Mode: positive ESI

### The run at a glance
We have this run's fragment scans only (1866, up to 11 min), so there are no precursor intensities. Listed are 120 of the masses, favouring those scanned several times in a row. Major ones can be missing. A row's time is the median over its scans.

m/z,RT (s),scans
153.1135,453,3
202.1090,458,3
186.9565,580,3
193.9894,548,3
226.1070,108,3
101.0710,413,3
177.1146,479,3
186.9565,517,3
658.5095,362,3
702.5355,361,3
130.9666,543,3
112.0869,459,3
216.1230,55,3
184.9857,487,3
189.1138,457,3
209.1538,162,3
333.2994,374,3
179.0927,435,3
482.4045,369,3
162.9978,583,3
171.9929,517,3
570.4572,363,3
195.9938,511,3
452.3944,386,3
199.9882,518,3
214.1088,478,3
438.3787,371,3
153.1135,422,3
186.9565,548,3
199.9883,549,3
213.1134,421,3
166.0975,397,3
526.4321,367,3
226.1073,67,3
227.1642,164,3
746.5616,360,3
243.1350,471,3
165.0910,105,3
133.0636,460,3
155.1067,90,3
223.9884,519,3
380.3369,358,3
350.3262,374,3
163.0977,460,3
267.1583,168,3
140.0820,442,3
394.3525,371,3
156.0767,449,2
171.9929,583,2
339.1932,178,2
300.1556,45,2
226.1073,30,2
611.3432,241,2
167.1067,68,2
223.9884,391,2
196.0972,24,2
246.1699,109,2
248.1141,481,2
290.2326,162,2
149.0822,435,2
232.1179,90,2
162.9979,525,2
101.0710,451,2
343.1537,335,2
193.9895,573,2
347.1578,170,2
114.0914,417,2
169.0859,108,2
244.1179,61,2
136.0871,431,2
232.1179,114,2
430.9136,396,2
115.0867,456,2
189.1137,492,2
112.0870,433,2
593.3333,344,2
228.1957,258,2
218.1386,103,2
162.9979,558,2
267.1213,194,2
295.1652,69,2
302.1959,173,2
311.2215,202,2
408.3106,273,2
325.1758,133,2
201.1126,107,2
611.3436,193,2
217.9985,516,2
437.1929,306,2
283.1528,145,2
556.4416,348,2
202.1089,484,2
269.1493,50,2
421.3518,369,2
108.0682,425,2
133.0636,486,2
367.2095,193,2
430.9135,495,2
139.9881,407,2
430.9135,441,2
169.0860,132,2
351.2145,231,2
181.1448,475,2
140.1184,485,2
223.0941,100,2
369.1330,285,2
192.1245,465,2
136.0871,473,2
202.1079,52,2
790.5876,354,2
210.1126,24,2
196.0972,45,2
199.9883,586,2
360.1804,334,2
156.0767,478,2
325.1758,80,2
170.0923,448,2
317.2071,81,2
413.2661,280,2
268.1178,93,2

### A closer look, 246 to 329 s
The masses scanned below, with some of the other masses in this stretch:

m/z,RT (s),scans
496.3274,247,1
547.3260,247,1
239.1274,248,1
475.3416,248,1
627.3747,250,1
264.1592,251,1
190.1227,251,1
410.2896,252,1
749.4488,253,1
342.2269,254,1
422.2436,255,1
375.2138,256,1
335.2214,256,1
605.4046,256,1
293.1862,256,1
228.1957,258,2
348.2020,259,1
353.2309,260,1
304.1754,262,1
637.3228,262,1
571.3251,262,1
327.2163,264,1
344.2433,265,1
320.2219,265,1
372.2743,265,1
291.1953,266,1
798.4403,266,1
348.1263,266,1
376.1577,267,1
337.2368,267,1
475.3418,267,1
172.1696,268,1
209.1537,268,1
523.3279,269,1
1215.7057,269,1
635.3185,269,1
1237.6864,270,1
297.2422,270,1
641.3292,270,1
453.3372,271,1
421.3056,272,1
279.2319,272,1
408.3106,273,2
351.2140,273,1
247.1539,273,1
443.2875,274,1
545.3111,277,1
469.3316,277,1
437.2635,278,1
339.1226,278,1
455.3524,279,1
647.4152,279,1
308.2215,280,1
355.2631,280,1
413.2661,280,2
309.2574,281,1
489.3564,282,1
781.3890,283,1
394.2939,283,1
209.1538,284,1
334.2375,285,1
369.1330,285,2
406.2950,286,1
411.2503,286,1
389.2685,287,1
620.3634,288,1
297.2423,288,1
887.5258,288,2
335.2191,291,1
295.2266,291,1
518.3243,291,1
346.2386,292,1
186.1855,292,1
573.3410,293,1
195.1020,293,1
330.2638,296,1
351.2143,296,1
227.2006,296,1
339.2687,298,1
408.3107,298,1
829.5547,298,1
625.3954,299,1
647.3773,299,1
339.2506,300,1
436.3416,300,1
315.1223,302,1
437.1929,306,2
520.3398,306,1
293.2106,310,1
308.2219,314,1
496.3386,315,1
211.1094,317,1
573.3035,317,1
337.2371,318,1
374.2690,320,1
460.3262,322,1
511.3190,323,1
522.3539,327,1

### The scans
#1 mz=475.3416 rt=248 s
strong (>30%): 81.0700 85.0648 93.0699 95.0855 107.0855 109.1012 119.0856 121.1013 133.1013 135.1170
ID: Tentative composition C29H47O5+. Confidence 0.76.
Peak assignments:
  81.0700 = C6H9+
  85.0648 = C5H9O+
  93.0699 = C7H9+
  95.0855 = C7H11+
  107.0855 = C8H11+
  109.1012 = C8H13+
  119.0856 = C9H11+
  121.1013 = C9H13+
  133.1013 = C10H13+
  135.1170 = C10H15+

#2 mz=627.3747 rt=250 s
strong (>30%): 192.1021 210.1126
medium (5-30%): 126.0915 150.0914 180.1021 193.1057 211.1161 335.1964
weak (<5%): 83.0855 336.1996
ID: Small ions: 150.0914 C9H12NO+, 126.0915 C7H12NO+. Formula candidates: C34H51N4O7+, score 0.14.

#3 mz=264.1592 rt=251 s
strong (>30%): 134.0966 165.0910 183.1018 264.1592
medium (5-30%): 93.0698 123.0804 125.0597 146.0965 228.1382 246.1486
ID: Ion formula C15H22NO3+; adduct and structure open. Confidence 0.99.
Peak assignments:
  93.0698 = C7H9+ (loss of C8H13NO3)
  123.0804 = C8H11O+ (loss of C7H11NO2)
  125.0597 = C7H9O2+ (loss of C8H13NO)
  134.0966 = C9H12N+ (loss of C6H10O3)
  146.0965 = C10H12N+ (loss of C5H10O3)
  165.0910 = C10H13O2+ (loss of C5H9NO)
  183.1018 = C10H15O3+ (loss of C5H7N)
  228.1382 = C15H18NO+ (loss of 2 H2O)
  246.1486 = C15H20NO2+ (loss of H2O)
  264.1592 = precursor

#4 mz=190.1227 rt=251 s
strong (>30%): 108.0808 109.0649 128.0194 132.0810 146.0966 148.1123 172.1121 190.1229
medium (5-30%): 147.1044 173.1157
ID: Ion C12H16NO+, likely [M+H]+ of C12H15NO; structure open. Confidence 0.88.
Peak assignments:
  108.0808 = C7H10N+ (loss of C5H6O)
  109.0649 = C7H9O+ (loss of C5H7N)
  132.0810 = C9H10N+ (loss of C3H6O)
  146.0966 = C10H12N+ (loss of C2H4O)
  148.1123 = C10H14N+ (loss of C2H2O)
  172.1121 = C12H14N+ (loss of H2O)
  190.1229 = precursor

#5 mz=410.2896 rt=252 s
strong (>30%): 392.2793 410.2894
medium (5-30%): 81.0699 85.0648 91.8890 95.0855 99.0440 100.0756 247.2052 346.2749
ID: Ion C23H40NO5+, likely [M+H]+ of C23H39NO5; structure open. Confidence 0.72.
Peak assignments:
  81.0699 = C6H9+
  85.0648 = C5H9O+
  95.0855 = C7H11+
  99.0440 = C5H7O2+
  100.0756 = C5H10NO+
  247.2052 = C17H27O+ (loss of C6H13NO4)
  346.2749 = C22H36NO2+ (loss of CH2O2 + H2O)
  392.2793 = C23H38NO4+ (loss of H2O)
  410.2894 = precursor

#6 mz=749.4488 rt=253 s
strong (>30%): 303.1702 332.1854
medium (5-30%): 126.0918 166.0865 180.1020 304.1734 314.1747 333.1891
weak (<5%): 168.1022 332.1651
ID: Small ions: 166.0865 C9H12NO2+, 126.0918 C7H12NO+.

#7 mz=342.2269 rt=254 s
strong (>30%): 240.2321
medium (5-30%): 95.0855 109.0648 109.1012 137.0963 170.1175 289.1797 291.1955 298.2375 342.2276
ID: Tentative composition C18H32NO5+. Confidence 0.81.
Peak assignments:
  95.0855 = C7H11+
  109.0648 = C7H9O+
  109.1012 = C8H13+
  137.0963 = C9H13O+
  170.1175 = C9H16NO2+ (loss of C9H16O3)
  240.2321 = C15H30NO+ (loss of C3H2O4)
  289.1797 = C18H25O3+ (loss of 2 H2O + NH3)
  298.2375 = C17H32NO3+ (loss of CO2)
  342.2276 = precursor

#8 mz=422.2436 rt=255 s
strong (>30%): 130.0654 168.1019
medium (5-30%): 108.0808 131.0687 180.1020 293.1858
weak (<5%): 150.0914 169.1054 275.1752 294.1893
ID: Ion C25H32N3O3+, likely [M+H]+ of C25H31N3O3; structure open. Confidence 0.90.
Peak assignments:
  108.0808 = C7H10N+
  130.0654 = C9H8N+
  150.0914 = C9H12NO+
  168.1019 = C9H14NO2+
  180.1020 = C10H14NO2+
  293.1858 = C16H25N2O3+ (loss of C9H7N)

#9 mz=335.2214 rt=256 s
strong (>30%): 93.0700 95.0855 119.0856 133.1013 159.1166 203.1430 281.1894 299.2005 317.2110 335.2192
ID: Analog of Verrucarol (CC1=CC2OC3CC(O)C(C)(C2(CO)CC1)C31CO1); mass difference +68.0626, +C5H8. Ion C20H31O4+, neutral C20H30O4. The scaffold is a hypothesis.
Peak assignments:
  93.0700 = C7H9+
  95.0855 = C7H11+
  119.0856 = C9H11+
  133.1013 = C10H13+
  159.1166 = C12H15+ (loss of C8H16O4)
  203.1430 = C14H19O+ (loss of C6H12O3)
  281.1894 = C20H25O+ (loss of 3 H2O)
  299.2005 = C20H27O2+ (loss of 2 H2O)
  317.2110 = C20H29O3+ (loss of H2O)
  335.2192 = precursor

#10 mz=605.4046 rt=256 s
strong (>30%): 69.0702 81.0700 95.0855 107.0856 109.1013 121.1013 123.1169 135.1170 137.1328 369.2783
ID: Ion C35H57O8+, likely [M+H]+ of C35H56O8; structure open. Confidence 0.94.
Peak assignments:
  69.0702 = C5H9+
  81.0700 = C6H9+
  95.0855 = C7H11+
  107.0856 = C8H11+
  109.1013 = C8H13+
  121.1013 = C9H13+
  123.1169 = C9H15+
  135.1170 = C10H15+
  137.1328 = C10H17+
  369.2783 = C25H37O2+

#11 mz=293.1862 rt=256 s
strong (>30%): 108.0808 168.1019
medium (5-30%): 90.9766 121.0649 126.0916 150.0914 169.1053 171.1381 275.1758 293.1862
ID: Ion formula C16H25N2O3+; adduct and structure open. Confidence 0.98.
Peak assignments:
  108.0808 = C7H10N+ (loss of C9H15NO3)
  121.0649 = C8H9O+ (loss of C8H16N2O2)
  126.0916 = C7H12NO+ (loss of C9H13NO2)
  150.0914 = C9H12NO+ (loss of C7H13NO2)
  168.1019 = C9H14NO2+ (loss of C7H11NO)
  171.1381 = C10H19O2+ (loss of C6H6N2O)
  275.1758 = C16H23N2O2+ (loss of H2O)
  293.1862 = precursor

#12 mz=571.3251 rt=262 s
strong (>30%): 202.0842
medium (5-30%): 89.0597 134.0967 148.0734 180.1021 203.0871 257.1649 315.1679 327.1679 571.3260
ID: Small ions: 134.0967 C9H12N+, 89.0597 C4H9O2+.

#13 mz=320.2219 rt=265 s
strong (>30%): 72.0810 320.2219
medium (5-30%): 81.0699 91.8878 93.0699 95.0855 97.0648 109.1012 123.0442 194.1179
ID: Ion C19H30NO3+, likely [M+H]+ of C19H29NO3; structure open. Confidence 0.84.
Possible structures for C19H29NO3 [M+H]+ (probability):
  9-(3,4-dihydroxyphenyl)-1-pyrrolidin-1-ylnonan-1-one, O=C(CCCCCCCCc1ccc(O)c(O)c1)N1CCCC1 (0.44)
  none of these (0.56)
Peak assignments:
  72.0810 = C4H10N+
  81.0699 = C6H9+
  93.0699 = C7H9+
  95.0855 = C7H11+
  97.0648 = C6H9O+
  109.1012 = C8H13+
  123.0442 = C7H7O2+ (loss of C12H23NO)
  194.1179 = C11H16NO2+ (loss of C8H14O)
  320.2219 = precursor

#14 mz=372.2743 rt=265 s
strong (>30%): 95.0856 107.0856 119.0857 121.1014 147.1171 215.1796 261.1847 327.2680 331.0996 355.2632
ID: Ion C20H38NO5+, likely [M+NH4]+ of C20H34O5; structure open. Confidence 0.73.
Peak assignments:
  95.0856 = C7H11+
  107.0856 = C8H11+
  119.0857 = C9H11+
  121.1014 = C9H13+
  147.1171 = C11H15+
  261.1847 = C17H25O2+

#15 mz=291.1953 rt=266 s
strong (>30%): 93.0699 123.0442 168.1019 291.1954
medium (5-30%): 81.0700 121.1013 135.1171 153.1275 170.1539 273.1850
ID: Ion formula C18H27O3+; adduct and structure open. Confidence 1.00.
Peak assignments:
  81.0700 = C6H9+
  93.0699 = C7H9+ (loss of C11H18O3)
  121.1013 = C9H13+ (loss of C9H14O3)
  123.0442 = C7H7O2+ (loss of C11H20O)
  135.1171 = C10H15+ (loss of C8H12O3)
  153.1275 = C10H17O+ (loss of C8H10O2)
  273.1850 = C18H25O2+ (loss of H2O)
  291.1954 = precursor

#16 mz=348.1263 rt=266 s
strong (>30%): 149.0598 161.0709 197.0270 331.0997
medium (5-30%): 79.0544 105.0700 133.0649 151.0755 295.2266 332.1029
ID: [M+NH4]+ of C18H18O4S; probably 4,4'-Sulfonylbis[2-(prop-2-en-1-yl)phenol], C=CCc1cc(S(=O)(=O)c2ccc(O)c(CC=C)c2)ccc1O or a near isomer. Confidence 0.76.
Possible structures for C18H18O4S [M+NH4]+ (probability):
  4,4'-Sulfonylbis[2-(prop-2-en-1-yl)phenol], C=CCc1cc(S(=O)(=O)c2ccc(O)c(CC=C)c2)ccc1O (0.44)
  1-prop-2-enoxy-4-(4-prop-2-enoxyphenyl)sulfonylbenzene, C=CCOc1ccc(S(=O)(=O)c2ccc(OCC=C)cc2)cc1 (0.12)
  none of these (0.44)
Peak assignments:
  79.0544 = C6H7+
  105.0700 = C8H9+
  133.0649 = C9H9O+
  149.0598 = C9H9O2+ (loss of C9H13NO2S)
  151.0755 = C9H11O2+ (loss of C9H11NO2S)
  197.0270 = C9H9O3S+ (loss of C9H13NO)
  331.0997 = C18H19O4S+ (loss of NH3)

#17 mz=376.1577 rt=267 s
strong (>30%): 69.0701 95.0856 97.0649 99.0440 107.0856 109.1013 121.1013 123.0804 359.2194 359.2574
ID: Small ions: 123.0804 C8H11O+, 121.1013 C9H13+, 109.1013 C8H13+, 107.0856 C8H11+, 99.0440 C5H7O2+, 97.0649 C6H9O+, 95.0856 C7H11+, 69.0701 C5H9+.

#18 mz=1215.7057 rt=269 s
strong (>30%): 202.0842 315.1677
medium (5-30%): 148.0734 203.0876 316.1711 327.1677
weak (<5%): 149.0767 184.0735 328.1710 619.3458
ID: Tentative composition C66H96N8NaO12+. Confidence 0.88. Likely class: Tetrapyrroles and derivatives.
Peak assignments:
  148.0734 = C7H11NNaO+

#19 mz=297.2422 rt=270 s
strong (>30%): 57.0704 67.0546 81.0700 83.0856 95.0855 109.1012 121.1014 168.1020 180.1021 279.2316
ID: Ion formula C18H33O3+; adduct and structure open. Confidence 1.00.
Peak assignments:
  57.0704 = C4H9+
  67.0546 = C5H7+
  81.0700 = C6H9+
  83.0856 = C6H11+
  95.0855 = C7H11+
  109.1012 = C8H13+ (loss of C10H20O3)
  121.1014 = C9H13+ (loss of C9H20O3)
  279.2316 = C18H31O2+ (loss of H2O)

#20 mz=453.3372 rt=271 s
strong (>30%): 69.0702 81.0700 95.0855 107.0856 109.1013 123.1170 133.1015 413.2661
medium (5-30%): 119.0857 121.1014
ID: Ion formula C30H45O3+; adduct and structure open. Confidence 1.00. Likely class: Prenol lipids.
Peak assignments:
  69.0702 = C5H9+
  81.0700 = C6H9+
  95.0855 = C7H11+
  107.0856 = C8H11+
  109.1013 = C8H13+
  119.0857 = C9H11+
  121.1014 = C9H13+
  123.1170 = C9H15+
  133.1015 = C10H13+

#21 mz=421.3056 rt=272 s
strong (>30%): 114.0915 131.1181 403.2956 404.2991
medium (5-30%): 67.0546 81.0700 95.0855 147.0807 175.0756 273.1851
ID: Ion C24H41N2O4+, likely [M+H]+ of C24H40N2O4; structure open. Confidence 0.82.
Peak assignments:
  67.0546 = C5H7+
  81.0700 = C6H9+
  95.0855 = C7H11+
  114.0915 = C6H12NO+
  131.1181 = C6H15N2O+
  147.0807 = C10H11O+
  175.0756 = C11H11O2+
  273.1851 = C18H25O2+ (loss of C6H16N2O2)
  403.2956 = C24H39N2O3+ (loss of H2O)

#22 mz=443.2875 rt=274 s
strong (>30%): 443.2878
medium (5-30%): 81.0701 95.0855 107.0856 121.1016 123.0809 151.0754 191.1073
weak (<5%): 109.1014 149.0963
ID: Elutes with scan 21, and together they fit one molecule, C24H40N2O4, as [M+H]+ there and [M+Na]+ here. That would make the ion C24H40N2NaO4+.
Peak assignments:
  81.0701 = C6H9+
  95.0855 = C7H11+
  107.0856 = C8H11+
  109.1014 = C8H13+
  121.1016 = C9H13+
  123.0809 = C8H11O+
  149.0963 = C10H13O+
  151.0754 = C9H11O2+
  191.1073 = C12H15O2+
  443.2878 = precursor

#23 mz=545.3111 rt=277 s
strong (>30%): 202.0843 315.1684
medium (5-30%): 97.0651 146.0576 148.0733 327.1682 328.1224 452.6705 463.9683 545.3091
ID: Small ions: 97.0651 C6H9O+.

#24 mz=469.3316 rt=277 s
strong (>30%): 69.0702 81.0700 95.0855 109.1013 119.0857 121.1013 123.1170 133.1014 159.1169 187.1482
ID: Ion C30H45O4+, likely [M+H]+ of C30H44O4; structure open. Confidence 0.80.
Possible structures for C30H44O4 [M+H]+ (probability):
  CC1(C(=O)O)CCC2(C)CCC3(C)C(=C2C1)CC(=O)C1C2(C)CCC(=O)C(C)(C)C2CCC13C (0.08)
  CC1(C)CCC23CCC4(C)C(CCC5C6(C)CC(=O)C(=O)C(C)(C)C6CCC54C)C2C1OC3=O (0.03)
  none of these (0.89)
Peak assignments:
  69.0702 = C5H9+
  81.0700 = C6H9+
  95.0855 = C7H11+
  109.1013 = C8H13+
  119.0857 = C9H11+
  121.1013 = C9H13+
  123.1170 = C9H15+
  133.1014 = C10H13+
  159.1169 = C12H15+
  187.1482 = C14H19+

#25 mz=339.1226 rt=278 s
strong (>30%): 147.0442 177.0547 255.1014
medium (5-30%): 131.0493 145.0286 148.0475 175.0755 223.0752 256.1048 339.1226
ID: [M+H]+ of Demethoxycurcumin (C20H18O5); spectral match. COc1cc(C=CC(=O)CC(=O)C=Cc2ccc(O)cc2)ccc1O.
Peak assignments:
  131.0493 = C9H7O+
  145.0286 = C9H5O2+ (loss of C11H14O3)
  147.0442 = C9H7O2+ coumaroyl acylium
  175.0755 = C11H11O2+ (loss of C9H8O3)
  177.0547 = C10H9O3+ feruloyl acylium
  223.0752 = C15H11O2+ (loss of C5H8O3)
  255.1014 = C16H15O3+ (loss of C4H4O2)
  339.1226 = precursor

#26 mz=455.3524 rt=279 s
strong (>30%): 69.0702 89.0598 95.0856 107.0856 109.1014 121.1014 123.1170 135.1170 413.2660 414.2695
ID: Ion formula C30H47O3+; adduct and structure open. Confidence 0.99.
Peak assignments:
  69.0702 = C5H9+
  95.0856 = C7H11+
  107.0856 = C8H11+
  109.1014 = C8H13+
  121.1014 = C9H13+
  123.1170 = C9H15+
  135.1170 = C10H15+

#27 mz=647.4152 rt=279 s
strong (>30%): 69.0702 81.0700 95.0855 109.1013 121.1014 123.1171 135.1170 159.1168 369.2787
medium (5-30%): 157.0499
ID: Ion C37H59O9+, likely [M+H]+ of C37H58O9; structure open. Confidence 0.73.
Peak assignments:
  69.0702 = C5H9+
  81.0700 = C6H9+
  95.0855 = C7H11+
  109.1013 = C8H13+
  121.1014 = C9H13+
  123.1171 = C9H15+
  135.1170 = C10H15+
  157.0499 = C7H9O4+
  159.1168 = C12H15+
  369.2787 = C25H37O2+

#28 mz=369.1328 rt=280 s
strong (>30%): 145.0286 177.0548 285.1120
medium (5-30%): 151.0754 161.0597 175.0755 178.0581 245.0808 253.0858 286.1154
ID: C21H20O6, seen as [M+H]+. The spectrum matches curcumin, C(=CC(=O)CC(=O)C=Cc1ccc(O)c(OC)c1)c1ccc(O)c(OC)c1 (MSI level 2). The spectrum does not separate it from COc1cc(C=CC(=O)C=C(O)C=Cc2ccc(O)c(OC)c2)ccc1O. Belongs to Phenylpropanoids and polyketides / Diarylheptanoids.
Peak assignments:
  145.0286 = C9H5O2+
  151.0754 = C9H11O2+
  161.0597 = C10H9O2+
  175.0755 = C11H11O2+ (loss of C10H10O4)
  177.0548 = C10H9O3+ (loss of C11H12O3)
  245.0808 = C14H13O4+ (loss of C7H8O2)
  253.0858 = C16H13O3+ (loss of C5H8O3)
  285.1120 = C17H17O4+ (loss of C4H4O2)

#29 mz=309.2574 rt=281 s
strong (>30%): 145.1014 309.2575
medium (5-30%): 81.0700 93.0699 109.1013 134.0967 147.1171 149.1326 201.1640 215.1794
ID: Tentative composition C23H33+. Confidence 0.58.
Peak assignments:
  81.0700 = C6H9+
  93.0699 = C7H9+
  109.1013 = C8H13+
  145.1014 = C11H13+ (loss of C12H20)
  147.1171 = C11H15+ (loss of C12H18)
  149.1326 = C11H17+ (loss of C12H16)
  201.1640 = C15H21+ (loss of C8H12)
  215.1794 = C16H23+ (loss of C7H10)
  309.2575 = precursor

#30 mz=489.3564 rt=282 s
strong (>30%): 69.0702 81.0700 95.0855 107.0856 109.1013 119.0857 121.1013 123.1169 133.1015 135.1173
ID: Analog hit: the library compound | CC(=CCCC(C)C1CCC2(C)C3=CCC4C(C)(C)C(=O)CCC4(C)C3CCC12C)C(=O)O | [M+H]+ | delta +34.0055 | +H2O2. So [M+H]+ of C30H48O5. Suggests two hydroxyls across a double bond. The formula is firmer than the structure.
Peak assignments:
  69.0702 = C5H9+
  81.0700 = C6H9+
  95.0855 = C7H11+
  107.0856 = C8H11+
  109.1013 = C8H13+
  119.0857 = C9H11+
  121.1013 = C9H13+
  123.1169 = C9H15+
  133.1015 = C10H13+
  135.1173 = C10H15+

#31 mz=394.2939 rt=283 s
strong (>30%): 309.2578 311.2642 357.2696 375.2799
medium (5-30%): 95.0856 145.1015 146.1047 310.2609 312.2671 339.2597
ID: Small ions: 145.1015 C11H13+, 95.0856 C7H11+.

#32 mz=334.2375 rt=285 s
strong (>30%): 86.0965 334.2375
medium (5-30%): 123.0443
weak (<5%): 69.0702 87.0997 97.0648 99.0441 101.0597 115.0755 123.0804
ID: Ion C20H32NO3+, likely [M+H]+ of C20H31NO3; structure open. Confidence 0.91. Likely class: Piperidines.
Possible structures for C20H31NO3 [M+H]+ (probability):
  O=C(CCCCCCCCc1ccc(O)c(O)c1)N1CCCCC1 (in silico) (0.22)
  none of these (0.78)
Peak assignments:
  86.0965 = C5H12N+
  97.0648 = C6H9O+
  123.0443 = C7H7O2+
  334.2375 = precursor

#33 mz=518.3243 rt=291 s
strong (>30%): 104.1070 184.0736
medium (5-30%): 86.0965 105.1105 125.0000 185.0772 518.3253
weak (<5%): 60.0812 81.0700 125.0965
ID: [M+H]+ of LPC 18:3, C26H48NO7P (rule-based lipid annotation).
Peak assignments:
  60.0812 = C3H10N+
  86.0965 = C5H12N+
  104.1070 = C5H14NO+
  125.0000 = C2H6O4P+
  184.0736 = C5H15NO4P+
  518.3253 = precursor

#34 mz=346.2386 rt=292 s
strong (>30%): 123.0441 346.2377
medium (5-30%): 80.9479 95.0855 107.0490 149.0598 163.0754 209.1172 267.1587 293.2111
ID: Ion C21H32NO3+, likely [M+H]+ of C21H31NO3; structure open. This scan alone may not settle the call. Confidence 0.74.
Possible structures for C21H31NO3 [M+H]+ (probability):
  CC(C)CNC(=O)C=CC=CCCCCCCc1ccc(O)c(O)c1 (in silico) (0.14)
  none of these (0.86)
Peak assignments:
  95.0855 = C7H11+
  107.0490 = C7H7O+
  123.0441 = C7H7O2+
  149.0598 = C9H9O2+ (loss of C12H23NO)
  163.0754 = C10H11O2+ (loss of C11H21NO)
  209.1172 = C12H17O3+ (loss of C9H15N)
  293.2111 = C18H29O3+ (loss of C3H3N)
  346.2377 = precursor

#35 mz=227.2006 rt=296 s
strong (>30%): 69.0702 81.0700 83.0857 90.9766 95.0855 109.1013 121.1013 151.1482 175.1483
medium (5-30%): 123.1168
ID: Ion C14H27O2+, likely [M+H]+ of C14H26O2; structure open. Confidence 0.95.
Peak assignments:
  69.0702 = C5H9+ (loss of C9H18O2)
  81.0700 = C6H9+ (loss of C8H18O2)
  83.0857 = C6H11+ (loss of C8H16O2)
  95.0855 = C7H11+ (loss of C7H16O2)
  109.1013 = C8H13+ (loss of C6H14O2)
  121.1013 = C9H13+
  123.1168 = C9H15+ (loss of C5H12O2)
  151.1482 = C11H19+ (loss of C3H8O2)
  175.1483 = C13H19+

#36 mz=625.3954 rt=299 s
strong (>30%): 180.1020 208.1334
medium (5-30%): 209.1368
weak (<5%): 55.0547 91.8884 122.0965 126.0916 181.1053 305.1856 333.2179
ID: Formula candidates: C35H53N4O6+, score 0.15.

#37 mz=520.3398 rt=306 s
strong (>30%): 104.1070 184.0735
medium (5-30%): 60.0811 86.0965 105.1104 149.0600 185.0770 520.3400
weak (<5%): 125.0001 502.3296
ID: Fragments are those of a lysophosphatidylcholine. Mass fits LPC 18:2, C26H50NO7P, as [M+H]+. The chain is known only by its carbons and double bonds.
Peak assignments:
  60.0811 = C3H10N+
  86.0965 = C5H12N+
  104.1070 = C5H14NO+
  125.0001 = C2H6O4P+
  149.0600 = C9H9O2+
  184.0735 = C5H15NO4P+
  520.3400 = precursor

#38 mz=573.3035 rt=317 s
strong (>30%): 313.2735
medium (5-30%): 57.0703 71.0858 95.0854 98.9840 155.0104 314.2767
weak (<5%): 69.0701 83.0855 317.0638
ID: Likely the lipid LPI 16:0 (C25H49O12P, [M+H]+). Confidence 0.78.
Peak assignments:
  57.0703 = C4H9+
  69.0701 = C5H9+
  71.0858 = C5H11+
  95.0854 = C7H11+
  98.9840 = H4O4P+
  155.0104 = C3H8O5P+
  313.2735 = C19H37O3+

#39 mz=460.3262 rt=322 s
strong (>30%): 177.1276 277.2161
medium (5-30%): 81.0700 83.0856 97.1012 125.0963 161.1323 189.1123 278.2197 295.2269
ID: Small ions: 161.1323 C12H17+, 125.0963 C8H13O+, 97.1012 C7H13+, 83.0856 C6H11+, 81.0700 C6H9+.

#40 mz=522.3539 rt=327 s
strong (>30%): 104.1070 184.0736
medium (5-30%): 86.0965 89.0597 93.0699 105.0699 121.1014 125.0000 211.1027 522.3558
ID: Fragments are those of a lysophosphatidylcholine. Mass fits LPC 18:1, C26H52NO7P, as [M+H]+.
Peak assignments:
  86.0965 = C5H12N+
  93.0699 = C7H9+
  104.1070 = C5H14NO+
  105.0699 = C8H9+
  121.1014 = C9H13+
  125.0000 = C2H6O4P+
  184.0736 = C5H15NO4P+
  522.3558 = precursor

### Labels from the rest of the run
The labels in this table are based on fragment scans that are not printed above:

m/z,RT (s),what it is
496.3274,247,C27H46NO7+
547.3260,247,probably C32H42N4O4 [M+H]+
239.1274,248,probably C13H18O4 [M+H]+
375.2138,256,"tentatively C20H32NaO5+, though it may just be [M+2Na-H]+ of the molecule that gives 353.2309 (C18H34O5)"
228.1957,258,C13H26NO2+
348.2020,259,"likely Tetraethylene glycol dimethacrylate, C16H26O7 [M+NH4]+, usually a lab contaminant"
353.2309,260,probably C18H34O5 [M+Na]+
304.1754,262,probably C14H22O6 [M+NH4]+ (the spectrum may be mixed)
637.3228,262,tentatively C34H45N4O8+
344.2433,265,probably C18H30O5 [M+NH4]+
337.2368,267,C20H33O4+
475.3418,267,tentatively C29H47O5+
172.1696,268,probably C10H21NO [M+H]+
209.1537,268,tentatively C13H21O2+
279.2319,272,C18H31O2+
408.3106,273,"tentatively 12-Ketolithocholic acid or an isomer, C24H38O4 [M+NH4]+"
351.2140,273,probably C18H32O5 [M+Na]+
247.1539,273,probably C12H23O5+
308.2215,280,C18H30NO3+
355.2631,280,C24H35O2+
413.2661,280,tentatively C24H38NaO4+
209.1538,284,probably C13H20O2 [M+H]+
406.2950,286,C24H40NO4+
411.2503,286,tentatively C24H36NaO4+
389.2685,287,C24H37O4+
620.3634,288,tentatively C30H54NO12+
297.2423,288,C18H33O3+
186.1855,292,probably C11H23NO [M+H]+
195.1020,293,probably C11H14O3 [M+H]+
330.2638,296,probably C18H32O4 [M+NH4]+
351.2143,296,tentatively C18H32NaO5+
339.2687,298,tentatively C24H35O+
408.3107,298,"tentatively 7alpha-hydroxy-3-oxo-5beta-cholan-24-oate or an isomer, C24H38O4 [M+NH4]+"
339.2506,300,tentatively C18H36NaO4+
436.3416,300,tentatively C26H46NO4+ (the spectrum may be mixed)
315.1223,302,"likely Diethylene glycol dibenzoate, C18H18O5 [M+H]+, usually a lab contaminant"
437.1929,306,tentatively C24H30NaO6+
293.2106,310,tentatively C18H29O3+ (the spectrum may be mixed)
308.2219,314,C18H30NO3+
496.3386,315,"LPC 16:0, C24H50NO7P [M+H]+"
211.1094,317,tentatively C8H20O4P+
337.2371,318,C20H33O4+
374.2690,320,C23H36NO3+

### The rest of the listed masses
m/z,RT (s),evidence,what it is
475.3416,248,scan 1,tentatively C29H47O5+
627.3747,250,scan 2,unknown
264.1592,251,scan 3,C15H22NO3+
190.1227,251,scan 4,probably C12H15NO [M+H]+
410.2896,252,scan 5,probably C23H39NO5 [M+H]+
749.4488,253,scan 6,unknown
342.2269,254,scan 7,tentatively C18H32NO5+
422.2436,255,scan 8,probably C25H31N3O3 [M+H]+
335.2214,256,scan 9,C20H31O4+
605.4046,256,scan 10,probably C35H56O8 [M+H]+
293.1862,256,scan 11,C16H25N2O3+
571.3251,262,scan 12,unknown
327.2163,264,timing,probably [M+H]+ of the molecule that gives 344.2433 (C18H30O5)
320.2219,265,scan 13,probably C19H29NO3 [M+H]+
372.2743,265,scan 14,probably C20H34O5 [M+NH4]+
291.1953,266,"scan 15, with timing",probably [M+H-2H2O]+ of the molecule that gives 344.2433 (C18H30O5)
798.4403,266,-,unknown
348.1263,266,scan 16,"likely 4,4'-Sulfonylbis[2-(prop-2-en-1-yl)phenol] or an isomer, C18H18O4S [M+NH4]+, usually a lab contaminant"
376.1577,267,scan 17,unknown
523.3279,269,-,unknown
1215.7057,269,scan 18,tentatively C66H96N8NaO12+
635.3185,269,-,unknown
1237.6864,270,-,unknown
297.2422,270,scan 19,C18H33O3+
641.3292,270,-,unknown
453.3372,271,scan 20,C30H45O3+
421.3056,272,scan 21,probably C24H40N2O4 [M+H]+
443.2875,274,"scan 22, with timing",probably [M+Na]+ of the molecule that gives 421.3056 (C24H40N2O4)
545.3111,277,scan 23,unknown
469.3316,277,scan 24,probably C30H44O4 [M+H]+
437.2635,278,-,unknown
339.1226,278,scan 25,"putatively Demethoxycurcumin, C20H18O5 [M+H]+"
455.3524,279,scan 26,C30H47O3+
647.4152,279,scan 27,probably C37H58O9 [M+H]+
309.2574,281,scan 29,tentatively C23H33+
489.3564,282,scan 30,probably C30H48O5 [M+H]+
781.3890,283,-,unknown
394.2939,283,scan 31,unknown
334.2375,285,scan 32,probably C20H31NO3 [M+H]+
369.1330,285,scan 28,"putatively curcumin or an isomer, C21H20O6 [M+H]+"
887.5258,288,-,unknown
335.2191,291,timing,probably [M+Na]+ of the molecule that gives 330.2638 (C18H32O4)
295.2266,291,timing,probably [M+H-H2O]+ of the molecule that gives 330.2638 (C18H32O4)
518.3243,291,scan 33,"LPC 18:3, C26H48NO7P [M+H]+"
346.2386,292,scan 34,probably C21H31NO3 [M+H]+
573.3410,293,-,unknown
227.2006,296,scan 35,probably C14H26O2 [M+H]+
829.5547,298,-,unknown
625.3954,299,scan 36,unknown
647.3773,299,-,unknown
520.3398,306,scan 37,"LPC 18:2, C26H50NO7P [M+H]+"
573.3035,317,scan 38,"likely LPI 16:0, C25H49O12P [M+H]+"
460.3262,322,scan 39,unknown
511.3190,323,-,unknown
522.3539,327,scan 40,"LPC 18:1, C26H52NO7P [M+H]+"

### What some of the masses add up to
- At 265 s, 3 masses probably come from one molecule, C18H30O5: 344.2433 [M+NH4]+, 327.2163 [M+H]+ and 291.1953 [M+H-2H2O]+.
- At 272 s, 2 masses probably come from one molecule, C24H40N2O4: 421.3056 [M+H]+ and 443.2875 [M+Na]+.
- At 296 s, 3 masses probably come from one molecule, C18H32O4: 330.2638 [M+NH4]+, 335.2191 [M+Na]+ and 295.2266 [M+H-H2O]+.